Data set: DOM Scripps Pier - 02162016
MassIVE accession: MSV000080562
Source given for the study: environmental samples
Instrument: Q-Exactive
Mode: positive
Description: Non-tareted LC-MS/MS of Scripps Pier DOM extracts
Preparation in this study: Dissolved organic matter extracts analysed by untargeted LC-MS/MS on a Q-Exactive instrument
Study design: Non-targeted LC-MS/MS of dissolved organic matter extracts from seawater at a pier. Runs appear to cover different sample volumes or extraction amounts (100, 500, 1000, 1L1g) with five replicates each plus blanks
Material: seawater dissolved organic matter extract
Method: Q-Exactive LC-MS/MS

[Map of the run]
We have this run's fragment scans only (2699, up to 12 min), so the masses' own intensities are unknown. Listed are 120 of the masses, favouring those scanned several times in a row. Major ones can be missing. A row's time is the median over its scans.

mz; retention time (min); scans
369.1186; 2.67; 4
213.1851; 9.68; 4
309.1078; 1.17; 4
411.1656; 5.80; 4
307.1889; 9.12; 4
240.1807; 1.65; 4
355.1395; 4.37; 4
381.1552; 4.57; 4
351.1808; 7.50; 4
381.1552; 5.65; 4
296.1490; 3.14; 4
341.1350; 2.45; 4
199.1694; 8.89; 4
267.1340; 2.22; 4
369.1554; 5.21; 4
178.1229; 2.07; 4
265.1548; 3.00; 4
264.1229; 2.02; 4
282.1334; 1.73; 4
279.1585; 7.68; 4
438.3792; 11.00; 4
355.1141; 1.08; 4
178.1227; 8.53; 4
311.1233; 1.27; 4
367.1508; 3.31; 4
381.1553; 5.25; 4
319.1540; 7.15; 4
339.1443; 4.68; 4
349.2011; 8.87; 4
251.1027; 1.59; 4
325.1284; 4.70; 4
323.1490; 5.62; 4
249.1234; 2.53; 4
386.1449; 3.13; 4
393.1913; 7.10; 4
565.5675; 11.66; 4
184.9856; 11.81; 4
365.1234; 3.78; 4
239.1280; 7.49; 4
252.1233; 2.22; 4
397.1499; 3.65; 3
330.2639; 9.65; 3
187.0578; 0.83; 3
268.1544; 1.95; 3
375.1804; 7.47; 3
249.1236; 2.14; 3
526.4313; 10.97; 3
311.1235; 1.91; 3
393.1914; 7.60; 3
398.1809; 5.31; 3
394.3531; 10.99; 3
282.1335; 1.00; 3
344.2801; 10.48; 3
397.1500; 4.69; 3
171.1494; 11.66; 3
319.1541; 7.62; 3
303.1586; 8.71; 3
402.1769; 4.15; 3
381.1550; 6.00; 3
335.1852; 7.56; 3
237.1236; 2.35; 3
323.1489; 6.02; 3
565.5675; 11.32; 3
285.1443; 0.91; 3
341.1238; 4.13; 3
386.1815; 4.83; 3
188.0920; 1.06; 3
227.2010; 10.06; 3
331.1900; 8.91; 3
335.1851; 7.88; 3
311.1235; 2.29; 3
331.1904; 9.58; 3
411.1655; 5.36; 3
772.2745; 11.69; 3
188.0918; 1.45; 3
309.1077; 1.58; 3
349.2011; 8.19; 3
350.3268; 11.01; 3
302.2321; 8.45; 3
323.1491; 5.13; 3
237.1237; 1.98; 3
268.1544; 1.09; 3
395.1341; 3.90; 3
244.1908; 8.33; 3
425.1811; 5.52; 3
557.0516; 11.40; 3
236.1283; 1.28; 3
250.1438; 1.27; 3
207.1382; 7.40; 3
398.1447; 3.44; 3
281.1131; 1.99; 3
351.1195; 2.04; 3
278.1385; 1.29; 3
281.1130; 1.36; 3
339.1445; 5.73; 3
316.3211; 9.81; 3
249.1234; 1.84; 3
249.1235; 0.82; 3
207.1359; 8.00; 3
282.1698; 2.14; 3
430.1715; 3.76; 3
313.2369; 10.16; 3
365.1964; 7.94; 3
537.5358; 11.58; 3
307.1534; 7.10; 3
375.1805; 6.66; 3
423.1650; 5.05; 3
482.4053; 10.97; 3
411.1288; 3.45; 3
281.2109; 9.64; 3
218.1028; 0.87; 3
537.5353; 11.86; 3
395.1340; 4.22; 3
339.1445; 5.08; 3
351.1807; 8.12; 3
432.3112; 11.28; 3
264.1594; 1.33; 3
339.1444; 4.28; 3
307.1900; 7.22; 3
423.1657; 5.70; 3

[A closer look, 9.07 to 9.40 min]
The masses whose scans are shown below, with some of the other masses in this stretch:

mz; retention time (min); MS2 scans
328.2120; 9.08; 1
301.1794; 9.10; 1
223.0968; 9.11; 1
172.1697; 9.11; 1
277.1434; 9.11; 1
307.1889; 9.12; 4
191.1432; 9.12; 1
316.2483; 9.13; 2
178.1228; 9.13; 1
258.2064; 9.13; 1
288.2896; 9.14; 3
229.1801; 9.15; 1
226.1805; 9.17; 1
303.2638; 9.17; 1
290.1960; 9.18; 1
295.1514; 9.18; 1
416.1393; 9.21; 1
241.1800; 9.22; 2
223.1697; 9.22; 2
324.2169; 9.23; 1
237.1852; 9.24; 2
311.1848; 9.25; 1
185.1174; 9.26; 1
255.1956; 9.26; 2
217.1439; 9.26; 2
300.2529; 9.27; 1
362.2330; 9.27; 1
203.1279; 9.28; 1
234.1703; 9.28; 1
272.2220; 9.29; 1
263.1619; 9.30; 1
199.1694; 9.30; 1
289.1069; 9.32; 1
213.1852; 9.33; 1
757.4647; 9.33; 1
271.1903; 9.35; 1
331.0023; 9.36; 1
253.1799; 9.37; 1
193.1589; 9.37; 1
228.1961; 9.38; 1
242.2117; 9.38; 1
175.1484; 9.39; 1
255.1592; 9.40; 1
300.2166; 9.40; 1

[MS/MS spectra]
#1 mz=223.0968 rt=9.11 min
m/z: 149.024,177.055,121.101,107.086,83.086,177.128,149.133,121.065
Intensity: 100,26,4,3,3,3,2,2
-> [M+H]+ of C12H14O4; a weak lead is Diethyl phthalate, CCOC(=O)c1ccccc1C(=O)OCC or something close to it. Estimated probability 0.59.
Candidates for C12H14O4 [M+H]+, with the chance of each:
  Diethyl phthalate, CCOC(=O)c1ccccc1C(=O)OCC (46%)
  none of these (54%)
Peak formulas, by exact mass:
  177.055: C10H9O3+ (loss of C2H6O)
  149.024: C8H5O3+ (loss of C4H10O)
  121.101: C9H13+ (loss of C3H2O4)

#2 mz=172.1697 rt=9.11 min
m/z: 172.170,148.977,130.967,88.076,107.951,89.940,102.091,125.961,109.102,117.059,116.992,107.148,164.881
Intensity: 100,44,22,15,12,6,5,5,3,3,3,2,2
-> C10H22NO+; most likely C10H21NO as [M+H]+. No structure assigned.

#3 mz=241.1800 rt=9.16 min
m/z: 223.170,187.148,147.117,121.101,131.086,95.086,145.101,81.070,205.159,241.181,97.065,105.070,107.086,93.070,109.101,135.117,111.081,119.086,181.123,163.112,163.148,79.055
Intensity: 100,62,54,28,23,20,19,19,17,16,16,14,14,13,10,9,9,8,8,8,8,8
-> Tentatively the lipid FA 14:2;O (C14H24O3, [M+H]+). Estimated probability 0.51.
Peak formulas, by exact mass:
  241.181: precursor
  223.170: C14H23O2+ (loss of H2O)
  205.159: C14H21O+ (loss of 2 H2O)
  187.148: C14H19+ (loss of 3 H2O)
  181.123: C11H17O2+ (loss of C3H8O)
  163.148: C12H19+ (loss of C2H6O3)
  163.112: C11H15O+
  147.117: C11H15+
  145.101: C11H13+
  135.117: C10H15+ (loss of C4H10O3)
  131.086: C10H11+
  121.101: C9H13+ (loss of C5H12O3)
  119.086: C9H11+
  111.081: C7H11O+ (loss of C7H14O2)
  109.101: C8H13+ (loss of C6H12O3)
  107.086: C8H11+ (loss of C6H14O3)
  105.070: C8H9+
  97.065: C6H9O+ (loss of C8H16O2)
  95.086: C7H11+ (loss of C7H14O3)
  93.070: C7H9+ (loss of C7H16O3)
  81.070: C6H9+ (loss of C8H16O3)
  79.055: C6H7+ (loss of C8H18O3)

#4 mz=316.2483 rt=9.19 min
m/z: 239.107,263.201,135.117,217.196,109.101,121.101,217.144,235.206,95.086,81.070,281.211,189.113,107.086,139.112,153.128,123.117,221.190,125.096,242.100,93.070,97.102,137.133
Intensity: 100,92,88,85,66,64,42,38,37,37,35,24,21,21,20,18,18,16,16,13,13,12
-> C17H34NO4+; most likely C17H30O4 as [M+NH4]+. No structure assigned. Estimated probability 0.97.
Peak formulas, by exact mass:
  281.211: C17H29O3+ (loss of H2O + NH3)
  263.201: C17H27O2+ (loss of 2 H2O + NH3)
  235.206: C16H27O+
  221.190: C15H25O+
  217.196: C16H25+
  217.144: C11H21O4+ (loss of C6H13N)
  189.113: C9H17O4+ (loss of C8H17N)
  153.128: C10H17O+ (loss of C7H17NO3)
  139.112: C9H15O+ (loss of C8H19NO3)
  137.133: C10H17+ (loss of C7H17NO4)
  135.117: C10H15+
  125.096: C8H13O+ (loss of C9H21NO3)
  123.117: C9H15+ (loss of C8H19NO4)
  121.101: C9H13+
  109.101: C8H13+
  107.086: C8H11+
  97.102: C7H13+
  95.086: C7H11+
  93.070: C7H9+
  81.070: C6H9+

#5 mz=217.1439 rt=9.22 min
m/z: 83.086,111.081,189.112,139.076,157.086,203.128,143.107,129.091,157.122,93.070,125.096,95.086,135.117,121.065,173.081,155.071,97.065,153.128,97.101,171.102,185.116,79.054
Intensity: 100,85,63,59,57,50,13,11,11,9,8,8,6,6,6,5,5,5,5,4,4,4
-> Ion formula C11H21O4+; adduct and structure open. Estimated probability 1.00.
Peak formulas, by exact mass:
  203.128: C10H19O4+ (loss of CH2)
  189.112: C9H17O4+ (loss of C2H4)
  173.081: C8H13O4+ (loss of C3H8)
  171.102: C9H15O3+ (loss of C2H6O)
  157.122: C9H17O2+ (loss of C2H4O2)
  157.086: C8H13O3+ (loss of C3H8O)
  155.071: C8H11O3+
  153.128: C10H17O+ (loss of CH2O2 + H2O)
  143.107: C8H15O2+ (loss of C3H6O2)
  139.076: C8H11O2+
  135.117: C10H15+
  129.091: C7H13O2+ (loss of C4H8O2)
  125.096: C8H13O+ (loss of C3H8O3)
  121.065: C8H9O+
  111.081: C7H11O+ (loss of C4H10O3)
  97.101: C7H13+ (loss of C4H8O4)
  97.065: C6H9O+ (loss of C5H12O3)
  95.086: C7H11+ (loss of C4H10O4)
  93.070: C7H9+
  83.086: C6H11+ (loss of C5H10O4)
  79.054: C6H7+

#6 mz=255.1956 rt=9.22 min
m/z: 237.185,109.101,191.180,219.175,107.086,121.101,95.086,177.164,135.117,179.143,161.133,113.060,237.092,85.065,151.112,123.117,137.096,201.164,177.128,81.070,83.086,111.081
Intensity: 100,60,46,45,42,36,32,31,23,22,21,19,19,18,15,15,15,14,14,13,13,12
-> Ion formula C15H27O3+; adduct and structure open. Estimated probability 1.00.
Peak formulas, by exact mass:
  237.185: C15H25O2+ (loss of H2O)
  219.175: C15H23O+ (loss of 2 H2O)
  201.164: C15H21+ (loss of 3 H2O)
  191.180: C14H23+ (loss of CH2O2 + H2O)
  179.143: C12H19O+ (loss of C3H8O2)
  177.164: C13H21+ (loss of C2H6O3)
  177.128: C12H17O+
  161.133: C12H17+
  151.112: C10H15O+ (loss of C5H12O2)
  137.096: C9H13O+ (loss of C6H14O2)
  135.117: C10H15+ (loss of C5H12O3)
  123.117: C9H15+ (loss of C6H12O3)
  121.101: C9H13+ (loss of C6H14O3)
  113.060: C6H9O2+ (loss of C9H18O)
  111.081: C7H11O+ (loss of C8H16O2)
  109.101: C8H13+ (loss of C7H14O3)
  107.086: C8H11+ (loss of C7H16O3)
  95.086: C7H11+ (loss of C8H16O3)
  85.065: C5H9O+ (loss of C10H18O2)
  83.086: C6H11+ (loss of C9H16O3)
  81.070: C6H9+ (loss of C9H18O3)

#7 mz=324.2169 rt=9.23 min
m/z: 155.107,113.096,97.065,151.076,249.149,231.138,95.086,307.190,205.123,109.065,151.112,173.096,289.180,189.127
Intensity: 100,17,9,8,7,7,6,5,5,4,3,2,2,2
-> Ion formula C18H30NO4+; adduct and structure open. Estimated probability 1.00.
Peak formulas, by exact mass:
  307.190: C18H27O4+ (loss of NH3)
  249.149: C15H21O3+ (loss of C3H9NO)
  231.138: C15H19O2+
  205.123: C13H17O2+ (loss of C5H13NO2)
  155.107: C9H15O2+ (loss of C9H15NO2)
  151.076: C9H11O2+ (loss of C9H19NO2)
  113.096: C7H13O+
  109.065: C7H9O+
  97.065: C6H9O+
  95.086: C7H11+

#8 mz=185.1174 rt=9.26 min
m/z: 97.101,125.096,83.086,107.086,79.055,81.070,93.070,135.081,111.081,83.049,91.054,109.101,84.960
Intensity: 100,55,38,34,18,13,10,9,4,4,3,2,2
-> Ion formula C10H17O3+; adduct and structure open. Estimated probability 1.00.
Peak formulas, by exact mass:
  135.081: C9H11O+
  125.096: C8H13O+ (loss of C2H4O2)
  111.081: C7H11O+ (loss of C3H6O2)
  107.086: C8H11+ (loss of C2H6O3)
  97.101: C7H13+ (loss of C3H4O3)
  93.070: C7H9+ (loss of C3H8O3)
  83.086: C6H11+ (loss of C4H6O3)
  81.070: C6H9+ (loss of C4H8O3)
  79.055: C6H7+ (loss of C4H10O3)

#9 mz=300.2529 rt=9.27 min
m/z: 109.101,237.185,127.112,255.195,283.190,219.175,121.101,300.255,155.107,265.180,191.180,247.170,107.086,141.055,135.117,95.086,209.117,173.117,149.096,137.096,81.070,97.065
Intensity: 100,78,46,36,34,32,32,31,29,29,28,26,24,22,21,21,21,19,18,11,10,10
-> Ion formula C17H34NO3+; adduct and structure open. Estimated probability 0.98.
Peak formulas, by exact mass:
  300.255: precursor
  237.185: C15H25O2+
  219.175: C15H23O+
  191.180: C14H23+
  173.117: C9H17O3+ (loss of C8H17N)
  155.107: C9H15O2+ (loss of C8H19NO)
  149.096: C10H13O+
  141.055: C7H9O3+
  137.096: C9H13O+
  135.117: C10H15+
  127.112: C8H15O+ (loss of C9H19NO2)
  121.101: C9H13+
  109.101: C8H13+ (loss of C9H21NO3)
  107.086: C8H11+
  97.065: C6H9O+
  95.086: C7H11+
  81.070: C6H9+

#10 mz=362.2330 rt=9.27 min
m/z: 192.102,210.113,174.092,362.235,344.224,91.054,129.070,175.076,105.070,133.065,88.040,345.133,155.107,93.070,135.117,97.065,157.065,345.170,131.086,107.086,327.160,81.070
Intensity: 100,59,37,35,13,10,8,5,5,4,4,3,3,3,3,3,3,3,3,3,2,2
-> Ion formula C21H32NO4+; adduct and structure open. Estimated probability 0.99.
Peak formulas, by exact mass:
  362.235: precursor
  210.113: C11H16NO3+ (loss of C10H16O)
  192.102: C11H14NO2+ (loss of C10H18O2)
  175.076: C11H11O2+ (loss of C10H21NO2)
  174.092: C11H12NO+ (loss of C10H20O3)
  133.065: C9H9O+
  129.070: C10H9+
  105.070: C8H9+
  91.054: C7H7+

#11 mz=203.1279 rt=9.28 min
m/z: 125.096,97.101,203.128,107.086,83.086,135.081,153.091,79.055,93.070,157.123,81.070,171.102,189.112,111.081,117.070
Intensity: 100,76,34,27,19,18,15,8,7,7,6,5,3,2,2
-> Ion formula C10H19O4+; adduct and structure open. May be an in-source fragment. Estimated probability 1.00.
Peak formulas, by exact mass:
  203.128: precursor
  171.102: C9H15O3+ (loss of CH4O)
  157.123: C9H17O2+ (loss of CH2O2)
  153.091: C9H13O2+
  135.081: C9H11O+
  125.096: C8H13O+ (loss of C2H6O3)
  107.086: C8H11+
  97.101: C7H13+ (loss of C3H6O4)
  93.070: C7H9+
  83.086: C6H11+ (loss of C4H8O4)
  81.070: C6H9+ (loss of C4H10O4)
  79.055: C6H7+

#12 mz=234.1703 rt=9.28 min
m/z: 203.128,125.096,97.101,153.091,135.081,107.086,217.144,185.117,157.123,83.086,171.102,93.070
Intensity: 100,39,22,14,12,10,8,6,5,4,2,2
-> Tentatively Dimethyl azelate, COC(=O)CCCCCCCC(=O)OC (C11H20O4, [M+NH4]+). Estimated probability 0.52. Class: Fatty Acyls.
Candidates for C11H20O4 [M+NH4]+, with the chance of each:
  Dimethyl azelate, COC(=O)CCCCCCCC(=O)OC (52%)
  10-Methoxy-10-oxodecanoic acid, COC(=O)CCCCCCCCC(=O)O (6%)
  none of these (42%)
Peak formulas, by exact mass:
  217.144: C11H21O4+ (loss of NH3)
  203.128: C10H19O4+ (loss of CH5N)
  185.117: C10H17O3+
  157.123: C9H17O2+ (loss of C2H7NO2)
  153.091: C9H13O2+
  135.081: C9H11O+
  125.096: C8H13O+
  107.086: C8H11+
  97.101: C7H13+ (loss of C4H11NO4)
  83.086: C6H11+ (loss of C5H13NO4)

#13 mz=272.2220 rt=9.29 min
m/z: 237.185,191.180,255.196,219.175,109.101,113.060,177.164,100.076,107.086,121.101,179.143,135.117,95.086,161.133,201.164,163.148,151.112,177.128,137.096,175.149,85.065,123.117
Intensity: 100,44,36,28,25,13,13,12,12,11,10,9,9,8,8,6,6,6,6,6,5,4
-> Ion formula C15H30NO3+; adduct and structure open. Estimated probability 1.00.
Peak formulas, by exact mass:
  255.196: C15H27O3+ (loss of NH3)
  237.185: C15H25O2+ (loss of H2O + NH3)
  219.175: C15H23O+ (loss of 2 H2O + NH3)
  201.164: C15H21+
  191.180: C14H23+
  179.143: C12H19O+
  177.164: C13H21+
  177.128: C12H17O+
  175.149: C13H19+
  163.148: C12H19+
  161.133: C12H17+
  137.096: C9H13O+
  135.117: C10H15+
  121.101: C9H13+
  113.060: C6H9O2+ (loss of C9H21NO)
  109.101: C8H13+ (loss of C7H17NO3)
  107.086: C8H11+
  95.086: C7H11+ (loss of C8H19NO3)
  85.065: C5H9O+ (loss of C10H21NO2)

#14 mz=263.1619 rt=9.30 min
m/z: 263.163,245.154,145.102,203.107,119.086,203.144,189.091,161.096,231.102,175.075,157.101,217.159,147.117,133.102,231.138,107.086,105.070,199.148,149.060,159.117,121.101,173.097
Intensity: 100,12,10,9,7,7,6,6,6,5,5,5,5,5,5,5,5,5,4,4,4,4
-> Elutes with scan 3, and the two masses fit one molecule, C14H24O3, as [M+H]+ there and [M+Na]+ here. So this ion is probably C14H24NaO3+.
Peak formulas, by exact mass:
  263.163: precursor
  203.144: C14H19O+
  161.096: C11H13O+
  159.117: C12H15+
  157.101: C12H13+
  147.117: C11H15+
  145.102: C11H13+
  133.102: C10H13+
  121.101: C9H13+ (loss of C5H11NaO3)
  119.086: C9H11+
  107.086: C8H11+ (loss of C6H13NaO3)
  105.070: C8H9+

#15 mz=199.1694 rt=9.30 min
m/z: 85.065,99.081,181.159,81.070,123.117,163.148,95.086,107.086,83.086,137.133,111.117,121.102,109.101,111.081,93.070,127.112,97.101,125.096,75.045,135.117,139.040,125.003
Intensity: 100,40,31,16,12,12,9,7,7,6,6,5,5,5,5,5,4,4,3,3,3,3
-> Ion formula C12H23O2+; adduct and structure open. Estimated probability 1.00.
Peak formulas, by exact mass:
  181.159: C12H21O+ (loss of H2O)
  163.148: C12H19+ (loss of 2 H2O)
  137.133: C10H17+ (loss of C2H6O2)
  127.112: C8H15O+ (loss of C4H8O)
  123.117: C9H15+ (loss of C3H8O2)
  121.102: C9H13+
  111.117: C8H15+ (loss of C4H8O2)
  111.081: C7H11O+ (loss of C5H12O)
  109.101: C8H13+ (loss of C4H10O2)
  107.086: C8H11+
  99.081: C6H11O+ (loss of C6H12O)
  95.086: C7H11+ (loss of C5H12O2)
  93.070: C7H9+
  85.065: C5H9O+ (loss of C7H14O)
  83.086: C6H11+ (loss of C6H12O2)
  81.070: C6H9+ (loss of C6H14O2)

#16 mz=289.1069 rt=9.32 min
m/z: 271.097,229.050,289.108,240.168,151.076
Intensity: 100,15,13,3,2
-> Formula only (level 4): C16H16O5, [M+H]+.
Peak formulas, by exact mass:
  289.108: precursor
  271.097: C16H15O4+ (loss of H2O)
  229.050: C13H9O4+ (loss of C3H8O)

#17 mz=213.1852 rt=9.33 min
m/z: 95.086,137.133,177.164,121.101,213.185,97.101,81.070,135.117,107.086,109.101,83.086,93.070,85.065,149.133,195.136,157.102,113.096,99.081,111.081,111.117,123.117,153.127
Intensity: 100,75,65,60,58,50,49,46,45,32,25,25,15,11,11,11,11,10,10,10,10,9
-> C13H25O2+; most likely C13H24O2 as [M+H]+. No structure assigned. Estimated probability 0.90.
Peak formulas, by exact mass:
  213.185: precursor
  177.164: C13H21+ (loss of 2 H2O)
  153.127: C10H17O+ (loss of C3H8O)
  149.133: C11H17+
  137.133: C10H17+ (loss of C3H8O2)
  135.117: C10H15+
  123.117: C9H15+ (loss of C4H10O2)
  113.096: C7H13O+ (loss of C6H12O)
  111.117: C8H15+ (loss of C5H10O2)
  111.081: C7H11O+ (loss of C6H14O)
  109.101: C8H13+ (loss of C5H12O2)
  107.086: C8H11+
  99.081: C6H11O+ (loss of C7H14O)
  97.101: C7H13+ (loss of C6H12O2)
  95.086: C7H11+ (loss of C6H14O2)
  93.070: C7H9+
  85.065: C5H9O+ (loss of C8H16O)
  83.086: C6H11+ (loss of C7H14O2)
  81.070: C6H9+ (loss of C7H16O2)

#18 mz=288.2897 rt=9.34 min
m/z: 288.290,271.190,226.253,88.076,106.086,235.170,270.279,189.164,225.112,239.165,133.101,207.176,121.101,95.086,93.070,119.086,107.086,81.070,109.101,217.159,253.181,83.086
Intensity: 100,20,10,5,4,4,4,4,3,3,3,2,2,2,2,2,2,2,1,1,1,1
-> Best ion formula, uncertain: C17H38NO2+.

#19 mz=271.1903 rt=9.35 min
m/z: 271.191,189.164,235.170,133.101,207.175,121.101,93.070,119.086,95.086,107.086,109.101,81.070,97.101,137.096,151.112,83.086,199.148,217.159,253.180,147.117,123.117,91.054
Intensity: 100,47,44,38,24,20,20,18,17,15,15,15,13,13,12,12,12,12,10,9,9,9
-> Ion formula C15H27O4+; adduct and structure open. Estimated probability 1.00. Class: Fatty Acyls.
Peak formulas, by exact mass:
  271.191: precursor
  253.180: C15H25O3+ (loss of H2O)
  235.170: C15H23O2+ (loss of 2 H2O)
  217.159: C15H21O+ (loss of 3 H2O)
  207.175: C14H23O+ (loss of CH2O2 + H2O)
  199.148: C15H19+
  189.164: C14H21+
  151.112: C10H15O+ (loss of C5H12O3)
  147.117: C11H15+
  137.096: C9H13O+ (loss of C6H14O3)
  133.101: C10H13+
  123.117: C9H15+ (loss of C6H12O4)
  121.101: C9H13+ (loss of C6H14O4)
  119.086: C9H11+
  109.101: C8H13+ (loss of C7H14O4)
  107.086: C8H11+ (loss of C7H16O4)
  97.101: C7H13+ (loss of C8H14O4)
  95.086: C7H11+ (loss of C8H16O4)
  93.070: C7H9+ (loss of C8H18O4)
  91.054: C7H7+
  83.086: C6H11+ (loss of C9H16O4)
  81.070: C6H9+ (loss of C9H18O4)

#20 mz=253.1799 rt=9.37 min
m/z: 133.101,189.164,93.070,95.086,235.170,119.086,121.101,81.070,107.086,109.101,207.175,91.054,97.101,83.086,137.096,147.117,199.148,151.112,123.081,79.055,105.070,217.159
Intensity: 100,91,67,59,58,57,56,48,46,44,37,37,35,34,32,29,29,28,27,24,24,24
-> Ion formula C15H25O3+; adduct and structure open. Estimated probability 1.00.
Peak formulas, by exact mass:
  235.170: C15H23O2+ (loss of H2O)
  217.159: C15H21O+ (loss of 2 H2O)
  207.175: C14H23O+ (loss of CH2O2)
  199.148: C15H19+ (loss of 3 H2O)
  189.164: C14H21+ (loss of CH2O2 + H2O)
  151.112: C10H15O+ (loss of C5H10O2)
  147.117: C11H15+ (loss of C4H10O3)
  137.096: C9H13O+ (loss of C6H12O2)
  133.101: C10H13+ (loss of C5H12O3)
  123.081: C8H11O+ (loss of C7H14O2)
  121.101: C9H13+ (loss of C6H12O3)
  119.086: C9H11+ (loss of C6H14O3)
  109.101: C8H13+ (loss of C7H12O3)
  107.086: C8H11+ (loss of C7H14O3)
  105.070: C8H9+ (loss of C7H16O3)
  97.101: C7H13+ (loss of C8H12O3)
  95.086: C7H11+ (loss of C8H14O3)
  93.070: C7H9+ (loss of C8H16O3)
  91.054: C7H7+ (loss of C8H18O3)
  83.086: C6H11+ (loss of C9H14O3)
  81.070: C6H9+ (loss of C9H16O3)
  79.055: C6H7+ (loss of C9H18O3)

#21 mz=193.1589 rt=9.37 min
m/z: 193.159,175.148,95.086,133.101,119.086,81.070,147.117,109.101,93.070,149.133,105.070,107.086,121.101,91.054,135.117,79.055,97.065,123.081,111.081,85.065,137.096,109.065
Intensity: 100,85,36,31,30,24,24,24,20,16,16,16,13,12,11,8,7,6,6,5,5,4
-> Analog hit: 12-Hydroxy lauric acid | O=C(O)CCCCCCCCCCCO | [M+H-2H2O]+ | delta +12.0000 | +C. Ion formula C13H21O+. The formula is firmer than the structure.
Peak formulas, by exact mass:
  193.159: precursor
  175.148: C13H19+ (loss of H2O)
  149.133: C11H17+ (loss of C2H4O)
  147.117: C11H15+ (loss of C2H6O)
  137.096: C9H13O+ (loss of C4H8)
  135.117: C10H15+ (loss of C3H6O)
  133.101: C10H13+ (loss of C3H8O)
  123.081: C8H11O+ (loss of C5H10)
  121.101: C9H13+ (loss of C4H8O)
  119.086: C9H11+ (loss of C4H10O)
  111.081: C7H11O+ (loss of C6H10)
  109.101: C8H13+ (loss of C5H8O)
  109.065: C7H9O+ (loss of C6H12)
  107.086: C8H11+ (loss of C5H10O)
  105.070: C8H9+ (loss of C5H12O)
  97.065: C6H9O+ (loss of C7H12)
  95.086: C7H11+ (loss of C6H10O)
  93.070: C7H9+ (loss of C6H12O)
  91.054: C7H7+ (loss of C6H14O)
  85.065: C5H9O+ (loss of C8H12)
  81.070: C6H9+ (loss of C7H12O)
  79.055: C6H7+ (loss of C7H14O)

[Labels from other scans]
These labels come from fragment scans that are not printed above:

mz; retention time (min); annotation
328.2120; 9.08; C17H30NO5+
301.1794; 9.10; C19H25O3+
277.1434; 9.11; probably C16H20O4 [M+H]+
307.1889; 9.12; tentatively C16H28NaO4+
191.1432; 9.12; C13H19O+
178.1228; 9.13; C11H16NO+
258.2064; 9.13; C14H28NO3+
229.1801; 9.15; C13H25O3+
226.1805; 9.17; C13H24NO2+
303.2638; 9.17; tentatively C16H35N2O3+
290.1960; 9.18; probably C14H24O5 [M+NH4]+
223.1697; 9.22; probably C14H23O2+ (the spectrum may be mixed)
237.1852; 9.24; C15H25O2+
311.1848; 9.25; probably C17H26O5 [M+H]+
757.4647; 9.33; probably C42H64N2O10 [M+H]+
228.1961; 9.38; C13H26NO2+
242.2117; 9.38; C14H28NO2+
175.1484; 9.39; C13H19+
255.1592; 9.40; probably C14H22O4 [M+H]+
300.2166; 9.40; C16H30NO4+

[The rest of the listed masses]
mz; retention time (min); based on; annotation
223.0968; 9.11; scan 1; tentatively Diethyl phthalate or an isomer, C12H14O4 [M+H]+, usually a lab contaminant
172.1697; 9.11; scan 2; probably C10H21NO [M+H]+
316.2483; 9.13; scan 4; probably C17H30O4 [M+NH4]+
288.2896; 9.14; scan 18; tentatively C17H38NO2+
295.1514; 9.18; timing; probably [M+Na]+ of the molecule that gives 290.1960 (C14H24O5)
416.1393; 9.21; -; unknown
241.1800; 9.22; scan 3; tentatively FA 14:2;O, C14H24O3 [M+H]+
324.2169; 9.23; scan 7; C18H30NO4+
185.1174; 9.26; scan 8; C10H17O3+
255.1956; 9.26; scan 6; C15H27O3+
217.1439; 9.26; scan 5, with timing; probably [M+H]+ of the molecule that gives 234.1703 (tentatively Dimethyl azelate)
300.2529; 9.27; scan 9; C17H34NO3+
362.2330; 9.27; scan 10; C21H32NO4+
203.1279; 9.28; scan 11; C10H19O4+
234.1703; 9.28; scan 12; tentatively Dimethyl azelate, C11H20O4 [M+NH4]+
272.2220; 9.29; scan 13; C15H30NO3+
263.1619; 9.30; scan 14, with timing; probably [M+Na]+ of the molecule that gives 241.1800 (tentatively FA 14:2;O)
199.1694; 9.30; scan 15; C12H23O2+
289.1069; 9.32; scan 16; probably C16H16O5 [M+H]+
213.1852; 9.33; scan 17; probably C13H24O2 [M+H]+
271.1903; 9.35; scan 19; C15H27O4+
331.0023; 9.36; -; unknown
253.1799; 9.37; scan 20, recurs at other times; C15H25O3+ (perhaps background, or a peak's tail)
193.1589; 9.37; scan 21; C13H21O+

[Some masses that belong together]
- At 9.18 min, 2 masses probably come from one molecule, C14H24O5: 290.1960 [M+NH4]+ and 295.1514 [M+Na]+.
- At 9.22 min, 2 masses probably come from one molecule, tentatively FA 14:2;O (C14H24O3): 241.1800 [M+H]+ and 263.1619 [M+Na]+.
- At 9.28 min, 2 masses probably come from one molecule, tentatively Dimethyl azelate (C11H20O4): 234.1703 [M+NH4]+ and 217.1439 [M+H]+.